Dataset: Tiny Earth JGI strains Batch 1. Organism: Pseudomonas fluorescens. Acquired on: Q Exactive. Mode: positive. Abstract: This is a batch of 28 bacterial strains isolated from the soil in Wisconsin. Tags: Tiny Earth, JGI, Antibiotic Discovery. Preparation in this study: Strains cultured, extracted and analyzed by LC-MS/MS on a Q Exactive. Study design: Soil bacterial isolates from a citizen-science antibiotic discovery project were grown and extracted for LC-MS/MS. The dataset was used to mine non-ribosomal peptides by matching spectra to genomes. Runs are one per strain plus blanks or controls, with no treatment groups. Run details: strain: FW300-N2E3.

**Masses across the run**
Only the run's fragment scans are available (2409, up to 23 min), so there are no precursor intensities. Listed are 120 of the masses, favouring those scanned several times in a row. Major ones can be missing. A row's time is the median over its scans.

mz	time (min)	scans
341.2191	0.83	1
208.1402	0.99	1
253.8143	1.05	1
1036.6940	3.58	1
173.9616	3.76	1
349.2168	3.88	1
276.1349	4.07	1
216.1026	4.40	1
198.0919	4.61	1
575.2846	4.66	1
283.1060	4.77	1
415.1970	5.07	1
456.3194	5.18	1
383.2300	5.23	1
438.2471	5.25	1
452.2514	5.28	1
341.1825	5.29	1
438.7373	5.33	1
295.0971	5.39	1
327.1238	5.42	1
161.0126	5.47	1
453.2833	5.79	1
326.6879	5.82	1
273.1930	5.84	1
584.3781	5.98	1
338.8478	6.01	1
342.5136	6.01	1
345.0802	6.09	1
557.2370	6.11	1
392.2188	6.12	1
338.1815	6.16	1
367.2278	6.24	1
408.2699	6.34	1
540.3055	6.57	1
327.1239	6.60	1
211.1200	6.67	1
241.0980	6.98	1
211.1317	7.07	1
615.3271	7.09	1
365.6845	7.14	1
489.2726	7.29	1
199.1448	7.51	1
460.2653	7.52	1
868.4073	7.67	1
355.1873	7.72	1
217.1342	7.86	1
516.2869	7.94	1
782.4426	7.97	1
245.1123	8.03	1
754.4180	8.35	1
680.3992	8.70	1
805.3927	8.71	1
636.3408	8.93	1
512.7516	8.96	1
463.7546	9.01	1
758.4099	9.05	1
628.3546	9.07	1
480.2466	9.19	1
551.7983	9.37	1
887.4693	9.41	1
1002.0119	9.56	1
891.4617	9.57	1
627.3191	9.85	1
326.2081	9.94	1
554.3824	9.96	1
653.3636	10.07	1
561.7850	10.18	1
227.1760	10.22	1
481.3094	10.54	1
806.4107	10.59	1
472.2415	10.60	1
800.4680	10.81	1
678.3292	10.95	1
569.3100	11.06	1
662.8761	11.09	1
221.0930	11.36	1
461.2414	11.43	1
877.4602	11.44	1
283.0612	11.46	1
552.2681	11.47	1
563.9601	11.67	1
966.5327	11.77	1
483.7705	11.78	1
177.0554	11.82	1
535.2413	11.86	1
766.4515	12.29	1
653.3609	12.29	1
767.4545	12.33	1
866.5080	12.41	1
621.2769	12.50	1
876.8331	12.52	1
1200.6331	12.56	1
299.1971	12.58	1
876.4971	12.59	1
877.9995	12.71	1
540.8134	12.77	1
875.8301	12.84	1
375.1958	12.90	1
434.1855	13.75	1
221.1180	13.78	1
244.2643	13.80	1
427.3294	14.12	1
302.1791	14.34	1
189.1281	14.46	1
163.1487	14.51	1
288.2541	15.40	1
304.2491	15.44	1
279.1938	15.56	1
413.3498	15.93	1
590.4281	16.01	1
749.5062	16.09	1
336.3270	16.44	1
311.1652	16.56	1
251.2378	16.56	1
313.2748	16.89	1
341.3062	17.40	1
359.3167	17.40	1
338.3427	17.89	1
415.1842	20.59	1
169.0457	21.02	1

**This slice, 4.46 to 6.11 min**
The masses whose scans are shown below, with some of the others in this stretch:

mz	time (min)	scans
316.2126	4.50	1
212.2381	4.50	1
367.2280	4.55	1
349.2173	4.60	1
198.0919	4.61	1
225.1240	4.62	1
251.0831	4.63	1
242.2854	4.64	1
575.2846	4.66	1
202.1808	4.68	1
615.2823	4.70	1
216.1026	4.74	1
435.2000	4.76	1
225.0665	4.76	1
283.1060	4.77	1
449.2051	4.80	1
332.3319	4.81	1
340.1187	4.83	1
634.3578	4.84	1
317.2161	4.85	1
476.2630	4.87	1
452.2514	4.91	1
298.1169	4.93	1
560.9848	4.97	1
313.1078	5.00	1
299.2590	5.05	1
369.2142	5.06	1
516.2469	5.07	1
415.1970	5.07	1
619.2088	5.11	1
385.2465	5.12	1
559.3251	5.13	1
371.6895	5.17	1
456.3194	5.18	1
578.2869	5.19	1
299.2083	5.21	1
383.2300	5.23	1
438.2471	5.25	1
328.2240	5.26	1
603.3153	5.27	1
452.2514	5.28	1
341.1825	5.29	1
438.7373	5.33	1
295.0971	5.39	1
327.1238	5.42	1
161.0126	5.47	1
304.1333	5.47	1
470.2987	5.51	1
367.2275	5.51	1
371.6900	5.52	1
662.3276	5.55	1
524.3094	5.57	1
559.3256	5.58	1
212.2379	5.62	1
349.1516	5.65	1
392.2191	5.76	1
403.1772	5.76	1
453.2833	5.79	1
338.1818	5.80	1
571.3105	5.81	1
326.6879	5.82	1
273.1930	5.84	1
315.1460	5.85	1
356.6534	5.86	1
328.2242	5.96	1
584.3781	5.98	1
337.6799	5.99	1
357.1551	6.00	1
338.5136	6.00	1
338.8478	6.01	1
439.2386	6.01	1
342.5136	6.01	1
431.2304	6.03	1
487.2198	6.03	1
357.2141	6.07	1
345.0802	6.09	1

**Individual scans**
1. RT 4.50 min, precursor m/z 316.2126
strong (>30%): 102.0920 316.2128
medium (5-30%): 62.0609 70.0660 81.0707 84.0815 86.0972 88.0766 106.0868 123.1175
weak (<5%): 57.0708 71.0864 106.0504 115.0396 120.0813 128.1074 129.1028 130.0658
C16H30NO5+; most likely C16H29NO5 as [M+H]+. No structure assigned.
Ranked candidates for C16H29NO5 [M+H]+:
COC(=O)CCC(=O)OCCN1C(C)(C)CC(O)CC1(C)C: 0.08
CC1(C)CC(OC(=O)CCCC(=O)O)CC(C)(C)N1CCO (in silico): 0.04
COC(=O)CCC(=O)OC1CC(C)(C)N(CCO)C(C)(C)C1 (in silico): 0.04
something else: 0.84

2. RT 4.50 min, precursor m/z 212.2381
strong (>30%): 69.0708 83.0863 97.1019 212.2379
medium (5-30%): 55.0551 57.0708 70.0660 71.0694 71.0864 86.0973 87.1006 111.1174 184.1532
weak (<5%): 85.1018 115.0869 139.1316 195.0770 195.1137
Assigned ions: 83.0863 C6H11+, 69.0708 C5H9+. [M+H]+ of C14H29N; a weak lead is 2-methyl-6-octylpiperidine, CCCCCCCCC1CCCC(C)N1 or something close to it.
Ranked candidates for C14H29N [M+H]+:
2-methyl-6-octylpiperidine, CCCCCCCCC1CCCC(C)N1: 0.30
tetradec-13-en-1-amine, C=CCCCCCCCCCCCCN: 0.06
something else: 0.64

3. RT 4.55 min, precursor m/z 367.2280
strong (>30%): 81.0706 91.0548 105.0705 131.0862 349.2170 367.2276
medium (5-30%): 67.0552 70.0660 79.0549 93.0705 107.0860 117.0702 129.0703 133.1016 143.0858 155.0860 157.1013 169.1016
Losses from the precursor: H2O to 349.2170. Small ions: 131.0862 C10H11+, 105.0705 C8H9+, 93.0705 C7H9+, 91.0548 C7H7+, 81.0706 C6H9+. Possible markers: 91.0548 (benzyl or tropylium).

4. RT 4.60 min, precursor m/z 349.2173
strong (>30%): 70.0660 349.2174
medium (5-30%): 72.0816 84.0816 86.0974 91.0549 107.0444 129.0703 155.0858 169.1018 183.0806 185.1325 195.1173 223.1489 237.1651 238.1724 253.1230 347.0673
Small ions: 169.1018 C13H13+, 155.0858 C12H11+, 129.0703 C10H9+, 91.0549 C7H7+, 84.0816 C5H10N+. Possible markers: 91.0549 (benzyl or tropylium), 84.0816 (lysine or pipecolate immonium).

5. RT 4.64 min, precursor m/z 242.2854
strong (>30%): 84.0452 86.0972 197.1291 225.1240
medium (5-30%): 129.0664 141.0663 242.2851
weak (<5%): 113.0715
Best ion formula, uncertain: C16H36N+. Some main peaks are unassigned, so the spectrum may be mixed.

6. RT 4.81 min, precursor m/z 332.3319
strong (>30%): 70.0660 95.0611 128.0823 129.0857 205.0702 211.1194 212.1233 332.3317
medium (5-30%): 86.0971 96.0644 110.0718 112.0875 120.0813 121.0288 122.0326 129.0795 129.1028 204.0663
Small ions: 129.1028 C6H13N2O+, 128.0823 C5H10N3O+, 110.0718 C5H8N3+, 95.0611 C5H7N2+, 86.0971 C5H12N+. Possible markers: 110.0718 (histidine immonium), 86.0971 (leucine or isoleucine immonium).

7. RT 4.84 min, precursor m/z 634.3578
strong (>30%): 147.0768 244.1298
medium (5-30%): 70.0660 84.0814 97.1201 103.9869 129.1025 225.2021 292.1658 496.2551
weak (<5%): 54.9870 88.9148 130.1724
C30H48N7O8+; most likely C30H47N7O8 as [M+H]+. No structure assigned. Class: Carboxylic acids and derivatives.
Ranked candidates for C30H47N7O8 [M+H]+:
CC(C)C(NC(=O)C(CCCCN)NC(=O)C(N)Cc1ccc(O)cc1)C(=O)N1CCCC1C(=O)NC(CCC(N)=O)C(=O)O (in silico): 0.21
CC(C)C(NC(=O)C(Cc1ccc(O)cc1)NC(=O)C(N)CCCCN)C(=O)N1CCCC1C(=O)NC(CCC(N)=O)C(=O)O (in silico): 0.04
something else: 0.75

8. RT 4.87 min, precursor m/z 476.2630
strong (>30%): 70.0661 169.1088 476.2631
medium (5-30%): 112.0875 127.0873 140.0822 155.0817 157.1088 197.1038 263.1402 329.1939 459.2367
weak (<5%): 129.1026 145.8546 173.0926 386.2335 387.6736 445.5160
Fragments: 197.1038 C8H13N4O2+, 169.1088 C7H13N4O+, 112.0875 C5H10N3+, 70.0661 C4H8N+. C22H34N7O5+; most likely C22H33N7O5 as [M+H]+. No structure assigned. Class: Polypeptides.
Ranked candidates for C22H33N7O5 [M+H]+:
N=C(N)NCCCC(N)C(=O)NCC(=O)N1CCCC1C(=O)NC(Cc1ccccc1)C(=O)O (in silico): 0.16
something else: 0.84

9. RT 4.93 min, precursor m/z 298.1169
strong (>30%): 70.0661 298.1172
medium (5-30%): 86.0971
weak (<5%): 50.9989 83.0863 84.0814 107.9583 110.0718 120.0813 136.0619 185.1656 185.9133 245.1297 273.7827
The ion is C14H17N3NaO3+. This ion alone may not settle the call.

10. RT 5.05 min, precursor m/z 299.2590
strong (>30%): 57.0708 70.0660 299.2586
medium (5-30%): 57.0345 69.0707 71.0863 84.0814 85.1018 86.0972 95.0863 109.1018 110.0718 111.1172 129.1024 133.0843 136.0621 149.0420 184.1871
Small ions: 109.1018 C8H13+, 95.0863 C7H11+, 86.0972 C5H12N+, 85.1018 C6H13+, 84.0814 C5H10N+. Possible markers: 86.0972 (leucine or isoleucine immonium), 84.0814 (lysine or pipecolate immonium).

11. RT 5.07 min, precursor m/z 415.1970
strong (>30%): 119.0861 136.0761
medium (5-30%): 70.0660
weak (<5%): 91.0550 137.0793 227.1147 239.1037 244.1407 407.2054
Small ions: 136.0761 C8H10NO+, 119.0861 C9H11+. Possible markers: 136.0761 (tyrosine immonium).

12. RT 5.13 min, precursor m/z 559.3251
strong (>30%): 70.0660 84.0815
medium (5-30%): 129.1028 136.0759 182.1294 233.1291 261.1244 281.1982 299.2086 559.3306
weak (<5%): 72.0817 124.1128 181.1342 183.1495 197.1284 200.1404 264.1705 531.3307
The ion is C28H43N6O6+.

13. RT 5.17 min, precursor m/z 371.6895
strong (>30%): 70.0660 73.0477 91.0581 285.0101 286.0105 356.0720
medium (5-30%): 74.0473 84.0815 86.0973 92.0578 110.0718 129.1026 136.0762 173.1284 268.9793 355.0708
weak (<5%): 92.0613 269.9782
Likely siloxane background ion.

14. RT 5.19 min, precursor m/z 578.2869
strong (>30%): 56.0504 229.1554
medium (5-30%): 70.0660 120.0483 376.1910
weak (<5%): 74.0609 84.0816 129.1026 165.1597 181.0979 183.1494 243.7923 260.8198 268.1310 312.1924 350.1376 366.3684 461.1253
Assigned ions: 376.1910 C16H30N3O5S+, 312.1924 C15H26N3O4+, 229.1554 C11H21N2O3+, 120.0483 C4H10NOS+, 70.0660 C4H8N+, 56.0504 C3H6N+. C24H44N5O9S+; most likely C24H43N5O9S as [M+H]+. No structure assigned. Class: Polypeptides.
Ranked candidates for C24H43N5O9S [M+H]+:
CC(C)CC(NC(=O)C1CCCN1C(=O)C(CCS(C)=O)NC(=O)C(NC(=O)C(N)C(C)O)C(C)O)C(=O)O (in silico): 0.10
CCC(C)C(NC(=O)C1CCCN1C(=O)C(CCS(C)=O)NC(=O)C(NC(=O)C(N)C(C)O)C(C)O)C(=O)O (in silico): 0.03
something else: 0.87

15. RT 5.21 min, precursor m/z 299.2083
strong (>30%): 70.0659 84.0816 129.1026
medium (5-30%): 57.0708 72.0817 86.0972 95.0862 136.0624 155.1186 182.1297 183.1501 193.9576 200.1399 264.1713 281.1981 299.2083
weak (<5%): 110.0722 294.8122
Assigned ions: 129.1026 C6H13N2O+, 84.0816 C5H10N+, 70.0659 C4H8N+. The ion is C14H27N4O3+.
Ranked candidates for C14H28N4O4 [M+H-H2O]+:
Lys-Ala-Val, CC(NC(=O)C(N)CCCCN)C(=O)NC(C(=O)O)C(C)C: 0.10
something else: 0.90

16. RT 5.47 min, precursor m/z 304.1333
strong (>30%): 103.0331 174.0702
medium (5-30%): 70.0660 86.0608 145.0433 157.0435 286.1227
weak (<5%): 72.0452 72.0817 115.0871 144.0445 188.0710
C12H22N3O4S+; most likely C12H21N3O4S as [M+H]+. No structure assigned.

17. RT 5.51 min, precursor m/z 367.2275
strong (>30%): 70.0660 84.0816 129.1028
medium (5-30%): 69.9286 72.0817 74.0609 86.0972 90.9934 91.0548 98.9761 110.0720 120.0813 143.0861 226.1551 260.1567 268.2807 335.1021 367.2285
Small ions: 143.0861 C11H11+, 129.1028 C6H13N2O+, 120.0813 C8H10N+, 110.0720 C5H8N3+, 86.0972 C5H12N+.

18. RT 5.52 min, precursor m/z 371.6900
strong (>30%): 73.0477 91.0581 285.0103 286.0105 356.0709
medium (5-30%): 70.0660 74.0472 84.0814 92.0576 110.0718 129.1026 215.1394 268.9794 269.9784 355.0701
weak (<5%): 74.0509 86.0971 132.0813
Likely siloxane background ion.

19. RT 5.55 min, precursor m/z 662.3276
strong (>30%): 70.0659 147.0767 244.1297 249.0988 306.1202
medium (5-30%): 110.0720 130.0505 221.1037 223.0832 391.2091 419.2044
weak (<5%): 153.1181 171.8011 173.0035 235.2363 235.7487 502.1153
C29H44N9O9+; most likely C29H43N9O9 as [M+H]+. No structure assigned.
Ranked candidates for C29H43N9O9 [M+H]+:
CC(C)CC(NC(=O)CNC(=O)C(Cc1cnc[nH]1)NC(=O)C1CCC(=O)N1)C(=O)N1CCCC1C(=O)NC(CCC(N)=O)C(=O)O (in silico): 0.12
CCC(C)C(NC(=O)CNC(=O)C(Cc1cnc[nH]1)NC(=O)C1CCC(=O)N1)C(=O)N1CCCC1C(=O)NC(CCC(N)=O)C(=O)O (in silico): 0.09
something else: 0.79

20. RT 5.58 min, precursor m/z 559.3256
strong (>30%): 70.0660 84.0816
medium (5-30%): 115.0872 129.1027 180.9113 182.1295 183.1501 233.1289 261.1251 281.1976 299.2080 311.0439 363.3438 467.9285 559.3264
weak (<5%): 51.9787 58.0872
Assigned product ions: 261.1251 C14H17N2O3+, 233.1289 C13H17N2O2+, 84.0816 C5H10N+, 70.0660 C4H8N+. C28H43N6O6+; most likely C28H42N6O6 as [M+H]+. No structure assigned.
Ranked candidates for C28H42N6O6 [M+H]+:
CC1NC(=O)C(CCCCN)NC(=O)C(Cc2ccc(O)cc2)NC(=O)C2CCCN2C(=O)C(C(C)C)NC1=O (in silico): 0.08
CC1NC(=O)C(Cc2ccc(O)cc2)NC(=O)C2CCCN2C(=O)C(C(C)C)NC(=O)C(CCCCN)NC1=O (in silico): 0.03
something else: 0.89

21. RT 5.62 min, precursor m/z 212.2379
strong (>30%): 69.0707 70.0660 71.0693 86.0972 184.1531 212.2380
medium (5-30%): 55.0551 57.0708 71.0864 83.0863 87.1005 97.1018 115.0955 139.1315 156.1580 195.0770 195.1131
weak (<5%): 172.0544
C14H30N+; most likely C14H29N as [M+H]+. No structure assigned.

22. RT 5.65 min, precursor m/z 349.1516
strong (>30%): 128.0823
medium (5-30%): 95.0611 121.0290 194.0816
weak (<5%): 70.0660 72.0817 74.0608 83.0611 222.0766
C16H21N4O5+; most likely C16H20N4O5 as [M+H]+. No structure assigned.
Ranked candidates for C16H20N4O5 [M+H]+:
CC1OC(c2cccc(O)c2O)NC1C(=O)N(O)CCc1cnc[nH]1: 0.15
CC(O)C(NC(=O)c1ccccc1O)C(=O)N(O)CCc1cnc[nH]1 (in silico): 0.09
CC(O)C(NC(=O)c1ccc(O)cc1)C(=O)N(O)CCc1cnc[nH]1 (in silico): 0.03
something else: 0.73

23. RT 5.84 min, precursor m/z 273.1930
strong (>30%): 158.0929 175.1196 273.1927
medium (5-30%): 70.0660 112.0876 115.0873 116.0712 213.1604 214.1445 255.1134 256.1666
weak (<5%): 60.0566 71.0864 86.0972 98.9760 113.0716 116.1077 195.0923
C12H25N4O3+; most likely C12H24N4O3 as [M+H]+. No structure assigned. Class: Carboxylic acids and derivatives.

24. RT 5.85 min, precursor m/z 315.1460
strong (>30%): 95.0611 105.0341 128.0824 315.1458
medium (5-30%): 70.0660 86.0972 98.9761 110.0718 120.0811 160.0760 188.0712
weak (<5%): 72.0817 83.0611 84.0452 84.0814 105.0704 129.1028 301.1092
Best ion formula, uncertain: C16H19N4O3+.

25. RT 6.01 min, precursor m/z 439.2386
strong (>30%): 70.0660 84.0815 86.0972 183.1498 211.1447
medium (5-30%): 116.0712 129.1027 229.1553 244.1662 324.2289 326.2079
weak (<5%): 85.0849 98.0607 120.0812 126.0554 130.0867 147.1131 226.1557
Small ions: 129.1027 C6H13N2O+, 116.0712 C5H10NO2+, 86.0972 C5H12N+, 84.0815 C5H10N+. Possible markers: 86.0972 (leucine or isoleucine immonium), 84.0815 (lysine or pipecolate immonium).

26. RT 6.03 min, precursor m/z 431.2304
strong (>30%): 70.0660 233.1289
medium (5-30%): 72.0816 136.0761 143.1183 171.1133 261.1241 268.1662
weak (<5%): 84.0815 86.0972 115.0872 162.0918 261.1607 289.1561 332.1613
Fragments: 233.1289 C13H17N2O2+, 171.1133 C8H15N2O2+, 143.1183 C7H15N2O+, 70.0660 C4H8N+. C22H31N4O5+; most likely C22H30N4O5 as [M+H]+. No structure assigned. Class: Carboxylic acids and derivatives.

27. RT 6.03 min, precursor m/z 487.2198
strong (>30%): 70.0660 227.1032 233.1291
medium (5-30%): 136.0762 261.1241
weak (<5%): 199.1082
Peaks explained: 261.1241 C14H17N2O3+, 233.1291 C13H17N2O2+, 227.1032 C10H15N2O4+, 70.0660 C4H8N+. The ion is C24H31N4O7+.

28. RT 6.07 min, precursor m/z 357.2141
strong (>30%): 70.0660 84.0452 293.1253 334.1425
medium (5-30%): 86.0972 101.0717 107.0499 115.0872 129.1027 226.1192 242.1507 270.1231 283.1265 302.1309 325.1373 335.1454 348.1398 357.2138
Assigned product ions: 226.1192 C10H16N3O3+, 84.0452 C4H6NO+, 70.0660 C4H8N+. Best ion formula, uncertain: C16H29N4O5+.

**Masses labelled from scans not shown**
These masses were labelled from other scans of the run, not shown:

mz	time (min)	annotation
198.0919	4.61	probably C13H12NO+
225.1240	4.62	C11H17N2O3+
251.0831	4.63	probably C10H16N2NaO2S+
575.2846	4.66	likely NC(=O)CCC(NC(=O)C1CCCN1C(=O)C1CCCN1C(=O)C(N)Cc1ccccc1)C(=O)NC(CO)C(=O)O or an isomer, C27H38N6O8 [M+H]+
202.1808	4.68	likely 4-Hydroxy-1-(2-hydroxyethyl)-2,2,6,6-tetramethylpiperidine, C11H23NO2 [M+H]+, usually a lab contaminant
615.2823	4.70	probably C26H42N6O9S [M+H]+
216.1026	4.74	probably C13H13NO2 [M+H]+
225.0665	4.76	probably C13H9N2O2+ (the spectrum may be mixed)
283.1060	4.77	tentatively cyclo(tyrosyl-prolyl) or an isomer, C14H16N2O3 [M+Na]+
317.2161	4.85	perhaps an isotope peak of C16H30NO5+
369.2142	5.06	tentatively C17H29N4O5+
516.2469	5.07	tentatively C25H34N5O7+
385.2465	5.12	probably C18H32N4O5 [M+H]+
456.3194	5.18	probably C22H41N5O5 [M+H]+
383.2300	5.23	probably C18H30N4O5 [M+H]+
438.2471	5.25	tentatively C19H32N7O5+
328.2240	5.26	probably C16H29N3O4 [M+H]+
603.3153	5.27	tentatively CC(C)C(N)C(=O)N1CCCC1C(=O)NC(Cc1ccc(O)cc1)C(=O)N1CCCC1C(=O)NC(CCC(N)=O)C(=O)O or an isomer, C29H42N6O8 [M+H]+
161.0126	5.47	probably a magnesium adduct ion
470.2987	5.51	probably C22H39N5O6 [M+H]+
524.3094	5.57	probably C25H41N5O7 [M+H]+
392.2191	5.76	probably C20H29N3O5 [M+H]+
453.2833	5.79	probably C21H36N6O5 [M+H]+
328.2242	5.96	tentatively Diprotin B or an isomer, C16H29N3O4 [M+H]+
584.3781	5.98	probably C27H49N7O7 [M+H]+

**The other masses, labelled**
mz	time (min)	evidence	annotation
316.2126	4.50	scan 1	probably C16H29NO5 [M+H]+
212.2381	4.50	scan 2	tentatively 2-methyl-6-octylpiperidine or an isomer, C14H29N [M+H]+
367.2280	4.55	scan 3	not assigned
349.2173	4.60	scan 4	not assigned
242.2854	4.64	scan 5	tentatively C16H36N+ (the spectrum may be mixed)
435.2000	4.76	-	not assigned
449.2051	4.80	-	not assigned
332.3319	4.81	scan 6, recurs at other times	not assigned (perhaps background, or a peak's tail)
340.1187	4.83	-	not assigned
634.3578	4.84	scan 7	probably C30H47N7O8 [M+H]+
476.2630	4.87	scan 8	probably C22H33N7O5 [M+H]+
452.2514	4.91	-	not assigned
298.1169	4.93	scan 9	probably C14H17N3NaO3+
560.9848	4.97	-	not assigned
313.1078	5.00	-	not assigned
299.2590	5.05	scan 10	not assigned
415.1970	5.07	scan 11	not assigned
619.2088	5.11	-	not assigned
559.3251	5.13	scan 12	C28H43N6O6+
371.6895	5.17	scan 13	probably a siloxane background ion
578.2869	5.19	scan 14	probably C24H43N5O9S [M+H]+
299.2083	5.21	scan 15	C14H27N4O3+
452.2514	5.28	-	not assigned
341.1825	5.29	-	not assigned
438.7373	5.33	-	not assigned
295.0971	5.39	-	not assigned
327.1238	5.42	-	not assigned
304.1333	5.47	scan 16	probably C12H21N3O4S [M+H]+
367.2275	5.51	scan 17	not assigned
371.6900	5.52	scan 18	probably a siloxane background ion
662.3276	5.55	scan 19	probably C29H43N9O9 [M+H]+
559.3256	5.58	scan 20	probably C28H42N6O6 [M+H]+
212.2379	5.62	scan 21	probably C14H29N [M+H]+
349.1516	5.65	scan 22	probably C16H20N4O5 [M+H]+
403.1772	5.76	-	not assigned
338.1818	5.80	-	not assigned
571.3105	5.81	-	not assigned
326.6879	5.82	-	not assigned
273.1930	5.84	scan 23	probably C12H24N4O3 [M+H]+
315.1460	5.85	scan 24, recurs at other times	tentatively C16H19N4O3+ (perhaps background, or a peak's tail)
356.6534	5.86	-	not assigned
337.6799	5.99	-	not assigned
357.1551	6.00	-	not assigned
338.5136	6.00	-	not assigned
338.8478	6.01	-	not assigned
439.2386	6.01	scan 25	not assigned
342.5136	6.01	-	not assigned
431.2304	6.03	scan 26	probably C22H30N4O5 [M+H]+
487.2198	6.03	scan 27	C24H31N4O7+
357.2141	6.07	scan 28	tentatively C16H29N4O5+
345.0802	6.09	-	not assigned